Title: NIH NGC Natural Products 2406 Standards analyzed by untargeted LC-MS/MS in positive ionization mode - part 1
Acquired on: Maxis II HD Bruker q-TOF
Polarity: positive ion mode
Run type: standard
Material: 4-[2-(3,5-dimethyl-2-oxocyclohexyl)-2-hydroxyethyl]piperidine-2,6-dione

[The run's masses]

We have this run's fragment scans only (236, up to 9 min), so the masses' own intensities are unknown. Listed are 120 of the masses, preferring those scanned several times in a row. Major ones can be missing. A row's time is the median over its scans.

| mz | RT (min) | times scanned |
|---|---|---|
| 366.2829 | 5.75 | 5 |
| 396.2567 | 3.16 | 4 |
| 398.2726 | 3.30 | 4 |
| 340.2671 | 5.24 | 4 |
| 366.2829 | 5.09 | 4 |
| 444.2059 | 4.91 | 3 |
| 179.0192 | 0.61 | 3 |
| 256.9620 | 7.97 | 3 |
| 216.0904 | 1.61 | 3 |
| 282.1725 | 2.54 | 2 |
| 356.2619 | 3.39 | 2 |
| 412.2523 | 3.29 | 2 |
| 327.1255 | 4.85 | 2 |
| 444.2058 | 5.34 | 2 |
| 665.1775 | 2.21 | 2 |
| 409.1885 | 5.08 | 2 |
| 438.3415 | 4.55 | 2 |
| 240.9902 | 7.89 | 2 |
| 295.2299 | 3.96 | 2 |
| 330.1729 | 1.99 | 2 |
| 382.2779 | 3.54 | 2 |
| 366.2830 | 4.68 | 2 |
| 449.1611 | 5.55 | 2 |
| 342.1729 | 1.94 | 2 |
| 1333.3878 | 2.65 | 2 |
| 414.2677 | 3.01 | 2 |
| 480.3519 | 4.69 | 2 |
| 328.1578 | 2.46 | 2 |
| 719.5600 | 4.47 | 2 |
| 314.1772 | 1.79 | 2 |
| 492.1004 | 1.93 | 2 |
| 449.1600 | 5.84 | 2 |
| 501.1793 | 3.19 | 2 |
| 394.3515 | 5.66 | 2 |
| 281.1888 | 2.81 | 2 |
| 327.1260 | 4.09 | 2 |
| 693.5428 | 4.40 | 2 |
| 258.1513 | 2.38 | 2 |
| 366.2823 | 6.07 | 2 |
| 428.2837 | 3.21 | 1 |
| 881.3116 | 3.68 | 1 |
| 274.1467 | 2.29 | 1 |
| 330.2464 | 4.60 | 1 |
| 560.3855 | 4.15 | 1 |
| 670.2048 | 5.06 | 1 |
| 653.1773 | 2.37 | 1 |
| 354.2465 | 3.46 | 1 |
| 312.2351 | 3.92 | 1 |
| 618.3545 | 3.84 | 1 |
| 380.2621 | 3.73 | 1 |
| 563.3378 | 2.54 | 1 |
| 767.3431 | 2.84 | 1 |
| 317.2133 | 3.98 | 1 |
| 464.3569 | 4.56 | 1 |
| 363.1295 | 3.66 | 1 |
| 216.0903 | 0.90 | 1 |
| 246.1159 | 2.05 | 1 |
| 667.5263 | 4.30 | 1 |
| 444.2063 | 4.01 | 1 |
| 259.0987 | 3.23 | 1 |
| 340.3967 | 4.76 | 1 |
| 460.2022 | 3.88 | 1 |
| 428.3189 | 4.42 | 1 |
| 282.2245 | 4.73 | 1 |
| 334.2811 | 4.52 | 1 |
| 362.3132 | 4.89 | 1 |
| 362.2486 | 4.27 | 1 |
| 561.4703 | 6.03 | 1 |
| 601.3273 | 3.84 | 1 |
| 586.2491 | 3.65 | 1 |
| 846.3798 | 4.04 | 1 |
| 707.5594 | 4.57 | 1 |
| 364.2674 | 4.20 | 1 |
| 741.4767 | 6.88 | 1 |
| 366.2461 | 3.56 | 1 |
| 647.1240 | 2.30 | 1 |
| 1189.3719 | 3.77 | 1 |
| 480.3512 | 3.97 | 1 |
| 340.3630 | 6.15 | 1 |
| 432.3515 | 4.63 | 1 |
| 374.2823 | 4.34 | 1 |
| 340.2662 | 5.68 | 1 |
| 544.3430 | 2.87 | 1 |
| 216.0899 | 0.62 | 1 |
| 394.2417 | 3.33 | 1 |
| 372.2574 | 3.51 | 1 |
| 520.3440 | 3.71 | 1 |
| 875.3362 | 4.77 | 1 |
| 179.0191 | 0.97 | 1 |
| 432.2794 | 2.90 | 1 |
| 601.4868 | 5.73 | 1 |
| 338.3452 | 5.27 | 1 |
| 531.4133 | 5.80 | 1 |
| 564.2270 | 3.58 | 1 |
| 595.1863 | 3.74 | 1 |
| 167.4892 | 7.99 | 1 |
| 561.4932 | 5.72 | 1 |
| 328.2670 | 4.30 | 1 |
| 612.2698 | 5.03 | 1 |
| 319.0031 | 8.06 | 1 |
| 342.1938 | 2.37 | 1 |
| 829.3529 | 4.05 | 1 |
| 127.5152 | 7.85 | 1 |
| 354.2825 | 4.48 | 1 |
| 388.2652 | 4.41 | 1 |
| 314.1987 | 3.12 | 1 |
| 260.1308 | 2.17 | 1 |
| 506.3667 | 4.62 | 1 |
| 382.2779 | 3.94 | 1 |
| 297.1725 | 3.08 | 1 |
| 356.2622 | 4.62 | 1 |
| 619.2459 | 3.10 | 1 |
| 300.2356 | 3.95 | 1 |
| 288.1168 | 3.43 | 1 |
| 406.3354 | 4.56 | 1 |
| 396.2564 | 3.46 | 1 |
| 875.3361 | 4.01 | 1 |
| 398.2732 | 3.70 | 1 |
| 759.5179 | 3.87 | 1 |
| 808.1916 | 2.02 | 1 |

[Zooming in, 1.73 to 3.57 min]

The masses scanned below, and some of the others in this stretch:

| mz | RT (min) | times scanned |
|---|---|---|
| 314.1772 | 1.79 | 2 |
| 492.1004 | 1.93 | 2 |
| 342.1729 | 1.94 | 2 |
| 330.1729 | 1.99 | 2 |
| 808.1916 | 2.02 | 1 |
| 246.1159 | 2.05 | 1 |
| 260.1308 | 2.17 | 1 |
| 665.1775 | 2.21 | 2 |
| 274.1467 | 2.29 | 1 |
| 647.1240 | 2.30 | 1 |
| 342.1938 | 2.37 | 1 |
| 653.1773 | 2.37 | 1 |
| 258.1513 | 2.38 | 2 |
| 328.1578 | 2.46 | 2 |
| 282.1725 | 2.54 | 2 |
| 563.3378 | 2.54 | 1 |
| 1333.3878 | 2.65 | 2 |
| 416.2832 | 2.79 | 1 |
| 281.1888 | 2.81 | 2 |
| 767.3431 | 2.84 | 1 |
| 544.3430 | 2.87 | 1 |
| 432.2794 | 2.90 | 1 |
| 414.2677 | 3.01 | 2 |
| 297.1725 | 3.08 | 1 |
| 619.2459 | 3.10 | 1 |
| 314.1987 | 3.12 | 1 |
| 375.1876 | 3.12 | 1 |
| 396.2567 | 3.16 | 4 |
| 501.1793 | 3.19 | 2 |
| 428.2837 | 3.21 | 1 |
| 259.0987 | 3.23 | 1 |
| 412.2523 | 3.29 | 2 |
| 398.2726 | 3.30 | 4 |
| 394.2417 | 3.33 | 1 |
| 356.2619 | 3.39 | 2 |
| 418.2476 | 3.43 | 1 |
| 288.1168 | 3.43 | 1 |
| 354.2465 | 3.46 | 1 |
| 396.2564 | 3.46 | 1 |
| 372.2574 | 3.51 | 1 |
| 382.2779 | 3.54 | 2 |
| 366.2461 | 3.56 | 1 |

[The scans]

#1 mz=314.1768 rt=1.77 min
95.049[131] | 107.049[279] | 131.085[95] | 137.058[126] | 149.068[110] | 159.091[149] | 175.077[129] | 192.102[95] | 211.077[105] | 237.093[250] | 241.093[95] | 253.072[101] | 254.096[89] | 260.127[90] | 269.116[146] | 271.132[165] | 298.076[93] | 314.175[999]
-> Best ion formula, uncertain: C19H24NO3+. Estimated probability 0.71.
Peaks: 95.049: C6H7O+ | 107.049: C7H7O+ | 131.085: C10H11+ | 175.077: C11H11O2+ | 192.102: C11H14NO2+ | 211.077: C14H11O2+ | 237.093: C16H13O2+ | 260.127: C15H18NO3+ loss of C4H6 | 269.116: C17H17O3+ loss of C2H7N | 271.132: C17H19O3+ loss of C2H5N | 314.175: C19H24NO3+ (precursor)

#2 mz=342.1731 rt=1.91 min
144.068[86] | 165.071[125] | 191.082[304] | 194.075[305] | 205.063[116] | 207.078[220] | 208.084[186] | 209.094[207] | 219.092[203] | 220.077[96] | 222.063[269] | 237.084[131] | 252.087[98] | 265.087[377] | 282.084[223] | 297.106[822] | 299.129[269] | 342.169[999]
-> Best ion formula, uncertain: C20H24NO4+. Some main peaks are unassigned, so the spectrum may be mixed.

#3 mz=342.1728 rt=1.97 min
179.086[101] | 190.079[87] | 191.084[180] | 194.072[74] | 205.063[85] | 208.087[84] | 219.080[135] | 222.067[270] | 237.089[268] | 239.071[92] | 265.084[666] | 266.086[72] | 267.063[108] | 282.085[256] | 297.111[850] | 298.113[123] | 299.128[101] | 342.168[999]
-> Best ion formula, uncertain: C20H24NO4+. Estimated probability 0.80.
Peaks: 179.086: C14H11+ | 191.084: C15H11+ | 237.089: C16H13O2+ | 239.071: C15H11O3+ | 265.084: C17H13O3+ | 297.111: C18H17O4+ loss of C2H7N | 299.128: C18H19O4+ loss of C2H5N | 342.168: C20H24NO4+ (precursor)

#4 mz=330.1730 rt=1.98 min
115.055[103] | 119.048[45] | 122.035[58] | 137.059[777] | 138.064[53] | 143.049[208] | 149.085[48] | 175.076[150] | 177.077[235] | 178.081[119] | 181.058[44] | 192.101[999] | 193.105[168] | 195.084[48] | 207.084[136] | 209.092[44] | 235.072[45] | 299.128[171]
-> [M+H]+ of C19H23NO4, probably Reticuline, COc1ccc(CC2c3cc(O)c(OC)cc3CCN2C)cc1O. Estimated probability 0.80. Class: Isoquinolines and derivatives.
Chance of each structure for C19H23NO4 [M+H]+: Reticuline, COc1ccc(CC2c3cc(O)c(OC)cc3CCN2C)cc1O: 80% | COc1ccc(CC2c3cc(OC)c(O)cc3CCN2C)cc1O: 4% | something else: 16%
Peaks: 115.055: C9H7+ | 119.048: C8H7O+ | 137.059: C8H9O2+ from *Cc1ccc(OC)c(O)c1 | 143.049: C10H7O+ | 175.076: C11H11O2+ | 192.101: C11H14NO2+ from *C1c2cc(O)c(OC)cc2CCN1C | 299.128: C18H19O4+ loss of CH5N

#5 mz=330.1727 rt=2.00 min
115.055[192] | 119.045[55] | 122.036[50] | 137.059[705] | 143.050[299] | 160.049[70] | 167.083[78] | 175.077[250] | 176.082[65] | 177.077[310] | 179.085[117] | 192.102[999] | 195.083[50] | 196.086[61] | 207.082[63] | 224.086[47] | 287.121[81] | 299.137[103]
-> [M+H]+ of C19H23NO4, probably Reticuline, COc1ccc(CC2c3cc(O)c(OC)cc3CCN2C)cc1O. Estimated probability 0.77.
Chance of each structure for C19H23NO4 [M+H]+: Reticuline, COc1ccc(CC2c3cc(O)c(OC)cc3CCN2C)cc1O: 77% | COc1ccc(CC2c3cc(OC)c(O)cc3CCN2C)cc1O: 4% | something else: 19%
Peaks: 115.055: C9H7+ | 137.059: C8H9O2+ from *Cc1ccc(OC)c(O)c1 | 143.050: C10H7O+ | 175.077: C11H11O2+ | 179.085: C14H11+ | 192.102: C11H14NO2+ from *C1c2cc(O)c(OC)cc2CCN1C | 195.083: C14H11O+

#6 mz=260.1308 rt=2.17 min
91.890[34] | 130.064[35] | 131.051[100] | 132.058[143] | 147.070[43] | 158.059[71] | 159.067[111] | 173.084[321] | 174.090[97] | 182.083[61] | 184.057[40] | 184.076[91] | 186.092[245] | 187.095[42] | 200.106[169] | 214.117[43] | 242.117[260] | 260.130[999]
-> Best ion formula, uncertain: C15H18NO3+. Estimated probability 0.63.
Chance of each structure for C15H17NO3 [M+H]+: 5-(1-methyl-4-oxoquinolin-2-yl)pentanoic acid, Cn1c(CCCCC(=O)O)cc(=O)c2ccccc21: 40% | something else: 60%
Peaks: 130.064: C9H8N+ | 131.051: C9H7O+ | 158.059: C10H8NO+ | 182.083: C9H12NO3+ loss of C6H6 | 184.076: C12H10NO+ loss of C3H8O2 | 186.092: C12H12NO+ loss of C3H6O2 | 200.106: C13H14NO+ loss of C2H4O2 | 242.117: C15H16NO2+ loss of H2O | 260.130: C15H18NO3+ (precursor)

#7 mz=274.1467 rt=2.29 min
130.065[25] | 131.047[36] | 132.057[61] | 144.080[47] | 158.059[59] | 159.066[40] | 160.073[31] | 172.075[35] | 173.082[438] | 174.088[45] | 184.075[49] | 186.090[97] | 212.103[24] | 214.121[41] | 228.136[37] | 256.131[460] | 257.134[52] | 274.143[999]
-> Best ion formula, uncertain: C16H20NO3+. Estimated probability 0.79.
Peaks: 130.065: C9H8N+ | 144.080: C10H10N+ | 158.059: C10H8NO+ | 172.075: C11H10NO+ | 184.075: C12H10NO+ loss of C4H10O2 | 186.090: C12H12NO+ loss of C4H8O2 | 214.121: C14H16NO+ loss of C2H4O2 | 228.136: C15H18NO+ loss of CH2O2 | 256.131: C16H18NO2+ loss of H2O | 274.143: C16H20NO3+ (precursor)

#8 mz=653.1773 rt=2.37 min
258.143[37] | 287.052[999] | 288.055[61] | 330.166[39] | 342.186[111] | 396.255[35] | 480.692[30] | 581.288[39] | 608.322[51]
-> Ion C29H33O17+, likely [M+H]+ of C29H32O17; structure open. A better scan would help confirm this. Estimated probability 0.74.
Chance of each structure for C29H32O17 [M+H]+: COc1cc(-c2oc3c(OC)c(O)cc(O)c3c(=O)c2OC2OC(COC(=O)CC(C)(O)CC(=O)O)C(O)C(O)C2O)ccc1O: 21% | COc1cc(-c2oc3cc(O)c(OC)c(O)c3c(=O)c2OC2OC(COC(=O)CC(C)(O)CC(=O)O)C(O)C(O)C2O)ccc1O (in silico): 5% | something else: 74%

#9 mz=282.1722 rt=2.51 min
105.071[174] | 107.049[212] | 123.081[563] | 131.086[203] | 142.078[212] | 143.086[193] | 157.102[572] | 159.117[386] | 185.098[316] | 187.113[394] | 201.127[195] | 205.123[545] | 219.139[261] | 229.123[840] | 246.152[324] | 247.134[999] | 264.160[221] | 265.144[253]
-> [M+H]+ of C15H23NO4; best candidate, uncertain: Cycloheximide, CC1CC(C)C(=O)C(C(O)CC2CC(=O)NC(=O)C2)C1. Estimated probability 0.52.
Chance of each structure for C15H23NO4 [M+H]+: Cycloheximide, CC1CC(C)C(=O)C(C(O)CC2CC(=O)NC(=O)C2)C1: 52% | CC1CC(=CCC(CC(N)=O)CC(=O)O)C(=O)C(C)C1: 18% | CC1CC(C)C(=O)C(C2CC(CC(N)=O)CC(=O)O2)C1: 10% | CC1CC(C)C(C(O)CC2CC(=O)NC(=O)C2)CC1=O: 7% | something else: 13%
Peaks: 105.071: C8H9+ | 107.049: C7H7O+ | 123.081: C8H11O+ | 131.086: C10H11+ | 143.086: C11H11+ | 157.102: C12H13+ | 159.117: C12H15+ | 185.098: C13H13O+ | 187.113: C13H15O+ | 201.127: C14H17O+ | 205.123: C13H17O2+ loss of C2H7NO2 | 219.139: C14H19O2+ loss of CH5NO2 | 229.123: C15H17O2+ loss of 2 H2O + NH3 | 247.134: C15H19O3+ loss of H2O + NH3 | 264.160: C15H22NO3+ loss of H2O | 265.144: C15H21O4+ loss of NH3

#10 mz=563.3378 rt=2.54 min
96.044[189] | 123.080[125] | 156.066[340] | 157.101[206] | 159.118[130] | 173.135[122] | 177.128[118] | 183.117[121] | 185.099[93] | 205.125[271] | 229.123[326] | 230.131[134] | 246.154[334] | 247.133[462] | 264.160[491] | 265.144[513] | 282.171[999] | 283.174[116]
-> Elutes with scan 9, and together they fit one molecule, C15H23NO4, as [M+H]+ there and [2M+H]+ here. That would make the ion C30H47N2O8+.
Peaks: 96.044: C5H6NO+ | 123.080: C8H11O+ | 156.066: C7H10NO3+ | 157.101: C12H13+ | 159.118: C12H15+ | 177.128: C12H17O+ | 183.117: C14H15+ | 205.125: C13H17O2+ | 229.123: C15H17O2+ | 247.133: C15H19O3+ | 264.160: C15H22NO3+ | 265.144: C15H21O4+ | 282.171: C15H24NO4+

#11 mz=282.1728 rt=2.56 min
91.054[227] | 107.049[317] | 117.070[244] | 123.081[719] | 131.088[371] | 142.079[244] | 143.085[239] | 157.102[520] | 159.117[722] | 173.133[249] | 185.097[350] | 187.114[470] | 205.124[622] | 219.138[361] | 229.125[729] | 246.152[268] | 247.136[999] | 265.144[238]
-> Ion C15H24NO4+, likely [M+H]+ of C15H23NO4; structure open. Estimated probability 0.84.
Chance of each structure for C15H23NO4 [M+H]+: CC1CC(=CCC(CC(N)=O)CC(=O)O)C(=O)C(C)C1: 8% | CC1CC(C)C(=O)C(C2CC(CC(N)=O)CC(=O)O2)C1: 4% | something else: 88%
Peaks: 91.054: C7H7+ | 107.049: C7H7O+ | 117.070: C9H9+ | 123.081: C8H11O+ | 143.085: C11H11+ | 157.102: C12H13+ | 159.117: C12H15+ | 173.133: C13H17+ | 185.097: C13H13O+ | 187.114: C13H15O+ | 205.124: C13H17O2+ loss of C2H7NO2 | 219.138: C14H19O2+ loss of CH5NO2 | 229.125: C15H17O2+ loss of 2 H2O + NH3 | 246.152: C15H20NO2+ loss of 2 H2O | 265.144: C15H21O4+ loss of NH3

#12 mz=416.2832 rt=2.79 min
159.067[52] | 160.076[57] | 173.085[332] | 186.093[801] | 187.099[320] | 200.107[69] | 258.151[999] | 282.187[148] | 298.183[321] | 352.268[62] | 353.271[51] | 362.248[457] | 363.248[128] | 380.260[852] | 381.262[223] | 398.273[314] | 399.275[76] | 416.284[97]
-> Best ion formula, uncertain: C25H38NO4+. Estimated probability 0.75.
Peaks: 159.067: C7H11O4+ | 160.076: C10H10NO+ | 186.093: C12H12NO+ | 200.107: C13H14NO+ | 258.151: C16H20NO2+ | 282.187: C19H24NO+ | 298.183: C19H24NO2+ | 362.248: C25H32NO+ loss of 3 H2O | 380.260: C25H34NO2+ loss of 2 H2O | 398.273: C25H36NO3+ loss of H2O | 416.284: C25H38NO4+ (precursor)

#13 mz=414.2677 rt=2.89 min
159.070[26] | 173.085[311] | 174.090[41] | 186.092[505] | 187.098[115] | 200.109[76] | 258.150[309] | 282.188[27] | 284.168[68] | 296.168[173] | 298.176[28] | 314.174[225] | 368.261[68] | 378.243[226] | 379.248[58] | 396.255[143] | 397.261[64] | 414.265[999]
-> Best ion formula, uncertain: C25H36NO4+. Estimated probability 0.73.
Chance of each structure for C25H35NO4 [M+H]+: Dihydroetorphine, CCCC(C)(O)C1CC23CCC1(OC)C1Oc4c(O)ccc5c4C12CCN(C)C3C5: 22% | something else: 78%
Peaks: 186.092: C12H12NO+ | 200.109: C13H14NO+ | 258.150: C16H20NO2+ | 282.188: C19H24NO+ | 284.168: C18H22NO2+ | 296.168: C19H22NO2+ | 314.174: C19H24NO3+ | 368.261: C24H34NO2+ loss of CH2O2 | 378.243: C25H32NO2+ loss of 2 H2O | 396.255: C25H34NO3+ loss of H2O | 414.265: C25H36NO4+ (precursor)

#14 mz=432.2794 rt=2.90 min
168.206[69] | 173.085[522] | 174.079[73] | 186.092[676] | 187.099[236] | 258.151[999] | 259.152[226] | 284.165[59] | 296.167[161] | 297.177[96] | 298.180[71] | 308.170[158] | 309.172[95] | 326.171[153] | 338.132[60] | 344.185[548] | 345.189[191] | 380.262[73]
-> Ion C25H38NO5+, likely [M+H]+ of C25H37NO5; structure open. A better scan would help confirm this. Estimated probability 0.77.
Peaks: 186.092: C12H12NO+ | 258.151: C16H20NO2+ | 284.165: C18H22NO2+ | 298.180: C19H24NO2+ | 309.172: C17H25O5+ | 344.185: C20H26NO4+ loss of C5H12O

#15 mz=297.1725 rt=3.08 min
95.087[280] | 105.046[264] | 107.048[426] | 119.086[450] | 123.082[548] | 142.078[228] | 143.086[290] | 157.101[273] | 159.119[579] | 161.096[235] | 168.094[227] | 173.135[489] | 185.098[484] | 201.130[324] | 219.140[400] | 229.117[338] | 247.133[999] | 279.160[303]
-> Best ion formula, uncertain: C16H25O5+. Estimated probability 0.66.
Peaks: 95.087: C7H11+ | 107.048: C7H7O+ | 119.086: C9H11+ | 123.082: C8H11O+ | 143.086: C11H11+ | 157.101: C12H13+ | 161.096: C11H13O+ | 185.098: C13H13O+ | 219.140: C14H19O2+ loss of C2H6O3 | 247.133: C15H19O3+ | 279.160: C16H23O4+ loss of H2O

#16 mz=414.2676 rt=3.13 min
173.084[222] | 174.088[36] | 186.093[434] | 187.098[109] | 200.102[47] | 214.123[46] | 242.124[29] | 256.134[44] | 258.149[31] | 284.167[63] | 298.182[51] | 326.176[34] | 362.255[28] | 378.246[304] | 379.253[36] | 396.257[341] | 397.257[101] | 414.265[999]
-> Best ion formula, uncertain: C25H36NO4+. Estimated probability 0.54.
Peaks: 186.093: C12H12NO+ | 214.123: C14H16NO+ | 256.134: C16H18NO2+ | 258.149: C16H20NO2+ | 284.167: C18H22NO2+ | 298.182: C19H24NO2+ | 326.176: C20H24NO3+ loss of C5H12O | 378.246: C25H32NO2+ loss of 2 H2O | 396.257: C25H34NO3+ loss of H2O | 414.265: C25H36NO4+ (precursor)

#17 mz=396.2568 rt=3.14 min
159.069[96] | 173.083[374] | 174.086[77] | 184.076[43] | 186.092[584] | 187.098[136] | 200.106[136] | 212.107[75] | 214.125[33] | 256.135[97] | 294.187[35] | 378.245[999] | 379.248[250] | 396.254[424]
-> Ion C25H34NO3+, likely [M+H]+ of C25H33NO3; structure open. Estimated probability 0.75.
Chance of each structure for C25H33NO3 [M+H]+: Cn1c(CCCCCC=CCC=CCCCCC(=O)O)cc(=O)c2ccccc21 (in silico): 14% | something else: 86%
Peaks: 184.076: C12H10NO+ | 186.092: C12H12NO+ | 200.106: C13H14NO+ | 212.107: C14H14NO+ | 256.135: C16H18NO2+ | 378.245: C25H32NO2+ loss of H2O | 396.254: C25H34NO3+ (precursor)

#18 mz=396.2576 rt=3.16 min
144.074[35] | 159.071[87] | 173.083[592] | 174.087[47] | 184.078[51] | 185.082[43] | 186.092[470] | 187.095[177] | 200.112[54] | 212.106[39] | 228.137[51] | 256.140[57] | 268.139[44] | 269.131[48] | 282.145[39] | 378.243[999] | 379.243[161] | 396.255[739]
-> Ion C25H34NO3+, likely [M+H]+ of C25H33NO3; structure open. Estimated probability 0.75.
Chance of each structure for C25H33NO3 [M+H]+: Cn1c(CCCCCC=CCC=CCCCCC(=O)O)cc(=O)c2ccccc21 (in silico): 14% | something else: 86%
Peaks: 184.078: C12H10NO+ | 186.092: C12H12NO+ | 228.137: C15H18NO+ | 378.243: C25H32NO2+ loss of H2O | 396.255: C25H34NO3+ (precursor)

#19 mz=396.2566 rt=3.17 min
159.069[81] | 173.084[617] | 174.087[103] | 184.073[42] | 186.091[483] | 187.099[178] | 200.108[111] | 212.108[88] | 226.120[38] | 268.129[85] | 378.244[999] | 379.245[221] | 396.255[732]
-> Ion C25H34NO3+, likely [M+H]+ of C25H33NO3; structure open. Estimated probability 0.75.
Chance of each structure for C25H33NO3 [M+H]+: Cn1c(CCCCCC=CCC=CCCCCC(=O)O)cc(=O)c2ccccc21 (in silico): 14% | something else: 86%
Peaks: 186.091: C12H12NO+ | 200.108: C13H14NO+ | 212.108: C14H14NO+ | 378.244: C25H32NO2+ loss of H2O | 396.255: C25H34NO3+ (precursor)

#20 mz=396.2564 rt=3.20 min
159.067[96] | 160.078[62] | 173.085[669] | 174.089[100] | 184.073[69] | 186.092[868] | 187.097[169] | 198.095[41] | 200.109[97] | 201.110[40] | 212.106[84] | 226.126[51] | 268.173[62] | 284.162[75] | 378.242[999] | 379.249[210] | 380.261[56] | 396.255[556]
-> Ion C25H34NO3+, likely [M+H]+ of C25H33NO3; structure open. Estimated probability 0.75.
Chance of each structure for C25H33NO3 [M+H]+: Cn1c(CCCCCC=CCC=CCCCCC(=O)O)cc(=O)c2ccccc21 (in silico): 14% | something else: 86%
Peaks: 160.078: C10H10NO+ | 186.092: C12H12NO+ | 200.109: C13H14NO+ | 212.106: C14H14NO+ | 284.162: C18H22NO2+ | 378.242: C25H32NO2+ loss of H2O | 396.255: C25H34NO3+ (precursor)

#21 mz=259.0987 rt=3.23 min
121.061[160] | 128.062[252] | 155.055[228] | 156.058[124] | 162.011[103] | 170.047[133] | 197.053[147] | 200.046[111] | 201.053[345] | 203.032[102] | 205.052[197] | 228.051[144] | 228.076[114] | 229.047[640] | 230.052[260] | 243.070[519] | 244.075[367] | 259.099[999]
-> Best ion formula, uncertain: C15H15O4+. Some main peaks are unassigned, so the spectrum may be mixed.

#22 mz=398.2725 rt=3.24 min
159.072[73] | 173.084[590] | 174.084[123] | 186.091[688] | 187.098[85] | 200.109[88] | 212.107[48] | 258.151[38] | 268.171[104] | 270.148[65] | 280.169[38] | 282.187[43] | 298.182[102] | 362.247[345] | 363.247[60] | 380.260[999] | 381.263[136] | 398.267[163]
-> Ion C25H36NO3+, likely [M+H]+ of C25H35NO3; structure open. Estimated probability 0.84. Class: Quinolines and derivatives.
Chance of each structure for C25H35NO3 [M+H]+: CCCCCC=CC=CC(CCCCCc1cc(=O)c2ccccc2n1C)OO (in silico): 8% | CCCCCC1OC1C=CC(O)CCCCCc1cc(=O)c2ccccc2n1C (in silico): 4% | something else: 88%
Peaks: 186.091: C12H12NO+ | 200.109: C13H14NO+ | 212.107: C14H14NO+ | 268.171: C18H22NO+ | 270.148: C17H20NO2+ | 282.187: C19H24NO+ | 298.182: C19H24NO2+ | 362.247: C25H32NO+ loss of 2 H2O | 380.260: C25H34NO2+ loss of H2O | 398.267: C25H36NO3+ (precursor)

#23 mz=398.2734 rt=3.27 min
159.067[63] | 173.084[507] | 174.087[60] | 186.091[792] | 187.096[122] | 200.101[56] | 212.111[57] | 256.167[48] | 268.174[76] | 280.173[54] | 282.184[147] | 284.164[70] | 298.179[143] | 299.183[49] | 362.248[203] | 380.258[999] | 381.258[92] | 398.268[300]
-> Ion C25H36NO3+, likely [M+H]+ of C25H35NO3; structure open. Estimated probability 0.84. Class: Quinolines and derivatives.
Chance of each structure for C25H35NO3 [M+H]+: CCCCCC=CC=CC(CCCCCc1cc(=O)c2ccccc2n1C)OO (in silico): 8% | CCCCCC1OC1C=CC(O)CCCCCc1cc(=O)c2ccccc2n1C (in silico): 4% | something else: 88%
Peaks: 186.091: C12H12NO+ | 256.167: C17H22NO+ | 280.173: C19H22NO+ | 282.184: C19H24NO+ | 284.164: C18H22NO2+ | 298.179: C19H24NO2+ | 362.248: C25H32NO+ loss of 2 H2O | 380.258: C25H34NO2+ loss of H2O | 398.268: C25H36NO3+ (precursor)

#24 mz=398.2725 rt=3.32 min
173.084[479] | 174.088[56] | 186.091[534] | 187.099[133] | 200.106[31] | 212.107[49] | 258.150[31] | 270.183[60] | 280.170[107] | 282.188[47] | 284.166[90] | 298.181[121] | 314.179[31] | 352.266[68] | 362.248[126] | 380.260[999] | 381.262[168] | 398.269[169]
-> Ion C25H36NO3+, likely [M+H]+ of C25H35NO3; structure open. Estimated probability 0.84. Class: Quinolines and derivatives.
Chance of each structure for C25H35NO3 [M+H]+: CCCCCC=CC=CC(CCCCCc1cc(=O)c2ccccc2n1C)OO (in silico): 8% | CCCCCC1OC1C=CC(O)CCCCCc1cc(=O)c2ccccc2n1C (in silico): 4% | something else: 88%
Peaks: 186.091: C12H12NO+ | 212.107: C14H14NO+ | 270.183: C18H24NO+ | 280.170: C19H22NO+ | 282.188: C19H24NO+ | 284.166: C18H22NO2+ | 298.181: C19H24NO2+ | 352.266: C24H34NO+ loss of CH2O2 | 362.248: C25H32NO+ loss of 2 H2O | 380.260: C25H34NO2+ loss of H2O | 398.269: C25H36NO3+ (precursor)

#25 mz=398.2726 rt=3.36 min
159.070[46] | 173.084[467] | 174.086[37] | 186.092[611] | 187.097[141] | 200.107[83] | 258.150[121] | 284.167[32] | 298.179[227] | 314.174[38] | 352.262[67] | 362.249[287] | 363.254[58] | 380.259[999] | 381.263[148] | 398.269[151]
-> Ion C25H36NO3+, likely [M+H]+ of C25H35NO3; structure open. Estimated probability 0.85. Class: Quinolines and derivatives.
Chance of each structure for C25H35NO3 [M+H]+: CCCCCC=CC=CC(CCCCCc1cc(=O)c2ccccc2n1C)OO (in silico): 8% | CCCCCC1OC1C=CC(O)CCCCCc1cc(=O)c2ccccc2n1C (in silico): 4% | something else: 88%
Peaks: 186.092: C12H12NO+ | 200.107: C13H14NO+ | 258.150: C16H20NO2+ | 298.179: C19H24NO2+ | 352.262: C24H34NO+ loss of CH2O2 | 362.249: C25H32NO+ loss of 2 H2O | 380.259: C25H34NO2+ loss of H2O | 398.269: C25H36NO3+ (precursor)

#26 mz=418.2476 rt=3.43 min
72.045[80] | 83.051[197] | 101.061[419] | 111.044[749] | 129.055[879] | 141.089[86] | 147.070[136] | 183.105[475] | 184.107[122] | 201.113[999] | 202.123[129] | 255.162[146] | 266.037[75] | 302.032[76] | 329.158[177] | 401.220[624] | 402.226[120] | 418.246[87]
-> Ion formula C20H36NO8+; adduct and structure open. Estimated probability 1.00.
Peaks: 83.051: C5H7O+ | 101.061: C5H9O2+ | 111.044: C6H7O2+ | 129.055: C6H9O3+ | 141.089: C8H13O2+ | 201.113: C10H17O4+ | 202.123: C13H16NO+ | 329.158: C16H25O7+ loss of C4H11NO | 401.220: C20H33O8+ loss of NH3 | 418.246: C20H36NO8+ (precursor)

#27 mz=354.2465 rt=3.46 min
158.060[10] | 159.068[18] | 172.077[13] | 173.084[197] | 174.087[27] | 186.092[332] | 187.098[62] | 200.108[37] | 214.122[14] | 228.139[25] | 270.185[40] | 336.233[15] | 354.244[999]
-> Ion C23H32NO2+, likely [M+H]+ of C23H31NO2; structure open. Estimated probability 0.74.
Peaks: 186.092: C12H12NO+ | 200.108: C13H14NO+ | 214.122: C14H16NO+ | 228.139: C15H18NO+ | 270.185: C18H24NO+ loss of C5H8O | 336.233: C23H30NO+ loss of H2O | 354.244: C23H32NO2+ (precursor)

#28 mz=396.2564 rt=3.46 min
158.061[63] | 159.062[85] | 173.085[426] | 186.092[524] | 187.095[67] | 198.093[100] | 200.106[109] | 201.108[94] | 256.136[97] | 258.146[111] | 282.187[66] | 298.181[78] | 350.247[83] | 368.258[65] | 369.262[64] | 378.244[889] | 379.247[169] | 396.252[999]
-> Ion C25H34NO3+, likely [M+H]+ of C25H33NO3; structure open. Estimated probability 0.76.
Chance of each structure for C25H33NO3 [M+H]+: Cn1c(CCCCCC=CCC=CCCCCC(=O)O)cc(=O)c2ccccc21 (in silico): 12% | something else: 88%
Peaks: 158.061: C10H8NO+ | 186.092: C12H12NO+ | 198.093: C13H12NO+ | 200.106: C13H14NO+ | 258.146: C16H20NO2+ | 282.187: C19H24NO+ | 298.181: C19H24NO2+ loss of C6H10O | 350.247: C24H32NO+ loss of CH2O2 | 368.258: C24H34NO2+ loss of CO | 378.244: C25H32NO2+ loss of H2O | 396.252: C25H34NO3+ (precursor)

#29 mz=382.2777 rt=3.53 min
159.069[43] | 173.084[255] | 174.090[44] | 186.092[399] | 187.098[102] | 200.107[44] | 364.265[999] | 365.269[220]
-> Ion C25H36NO2+, likely [M+H]+ of C25H35NO2; structure open. Estimated probability 0.94. Class: Quinolines and derivatives.
Peaks: 186.092: C12H12NO+ | 200.107: C13H14NO+ | 364.265: C25H34NO+ loss of H2O

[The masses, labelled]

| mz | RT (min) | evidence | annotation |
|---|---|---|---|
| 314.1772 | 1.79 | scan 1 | tentatively C19H24NO3+ |
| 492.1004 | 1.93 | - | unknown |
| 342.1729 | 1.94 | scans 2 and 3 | tentatively C20H24NO4+ (the spectrum may be mixed) |
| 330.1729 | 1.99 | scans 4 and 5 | likely Reticuline, C19H23NO4 [M+H]+ |
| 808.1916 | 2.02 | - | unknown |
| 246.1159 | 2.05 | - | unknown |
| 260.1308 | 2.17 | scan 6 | tentatively C15H18NO3+ |
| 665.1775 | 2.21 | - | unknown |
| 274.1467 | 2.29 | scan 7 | tentatively C16H20NO3+ |
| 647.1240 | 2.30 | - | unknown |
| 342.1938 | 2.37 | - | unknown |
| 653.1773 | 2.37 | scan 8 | probably C29H32O17 [M+H]+ |
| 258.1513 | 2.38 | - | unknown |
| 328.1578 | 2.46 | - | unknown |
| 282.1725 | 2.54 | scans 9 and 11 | tentatively Cycloheximide, C15H23NO4 [M+H]+ |
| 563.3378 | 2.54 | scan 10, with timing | probably [2M+H]+ of the molecule that gives 282.1725 (tentatively Cycloheximide) |
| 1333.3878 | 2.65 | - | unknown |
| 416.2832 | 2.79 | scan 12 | tentatively C25H38NO4+ |
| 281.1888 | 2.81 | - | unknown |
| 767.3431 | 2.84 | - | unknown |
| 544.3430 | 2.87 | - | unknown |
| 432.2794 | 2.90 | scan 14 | probably C25H37NO5 [M+H]+ |
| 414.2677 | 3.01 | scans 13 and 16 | tentatively C25H36NO4+ |
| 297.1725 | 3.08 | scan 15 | tentatively C16H25O5+ |
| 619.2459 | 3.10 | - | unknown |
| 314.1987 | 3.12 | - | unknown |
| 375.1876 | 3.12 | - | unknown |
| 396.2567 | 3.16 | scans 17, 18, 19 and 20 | probably C25H33NO3 [M+H]+ |
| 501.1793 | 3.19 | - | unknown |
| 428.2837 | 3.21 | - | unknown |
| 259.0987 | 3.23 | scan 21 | tentatively C15H15O4+ (the spectrum may be mixed) |
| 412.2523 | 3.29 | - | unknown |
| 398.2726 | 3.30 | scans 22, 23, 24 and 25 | probably C25H35NO3 [M+H]+ |
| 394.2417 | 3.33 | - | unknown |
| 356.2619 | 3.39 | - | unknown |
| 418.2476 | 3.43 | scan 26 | C20H36NO8+ |
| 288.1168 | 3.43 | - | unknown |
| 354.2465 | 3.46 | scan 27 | probably C23H31NO2 [M+H]+ |
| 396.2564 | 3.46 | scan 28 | probably C25H33NO3 [M+H]+ |
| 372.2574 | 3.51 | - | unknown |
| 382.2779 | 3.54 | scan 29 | probably C25H35NO2 [M+H]+ |
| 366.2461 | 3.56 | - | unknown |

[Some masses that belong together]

- At 2.54 min, 2 masses probably come from one molecule, tentatively Cycloheximide (C15H23NO4): 282.1725 [M+H]+ and 563.3378 [2M+H]+.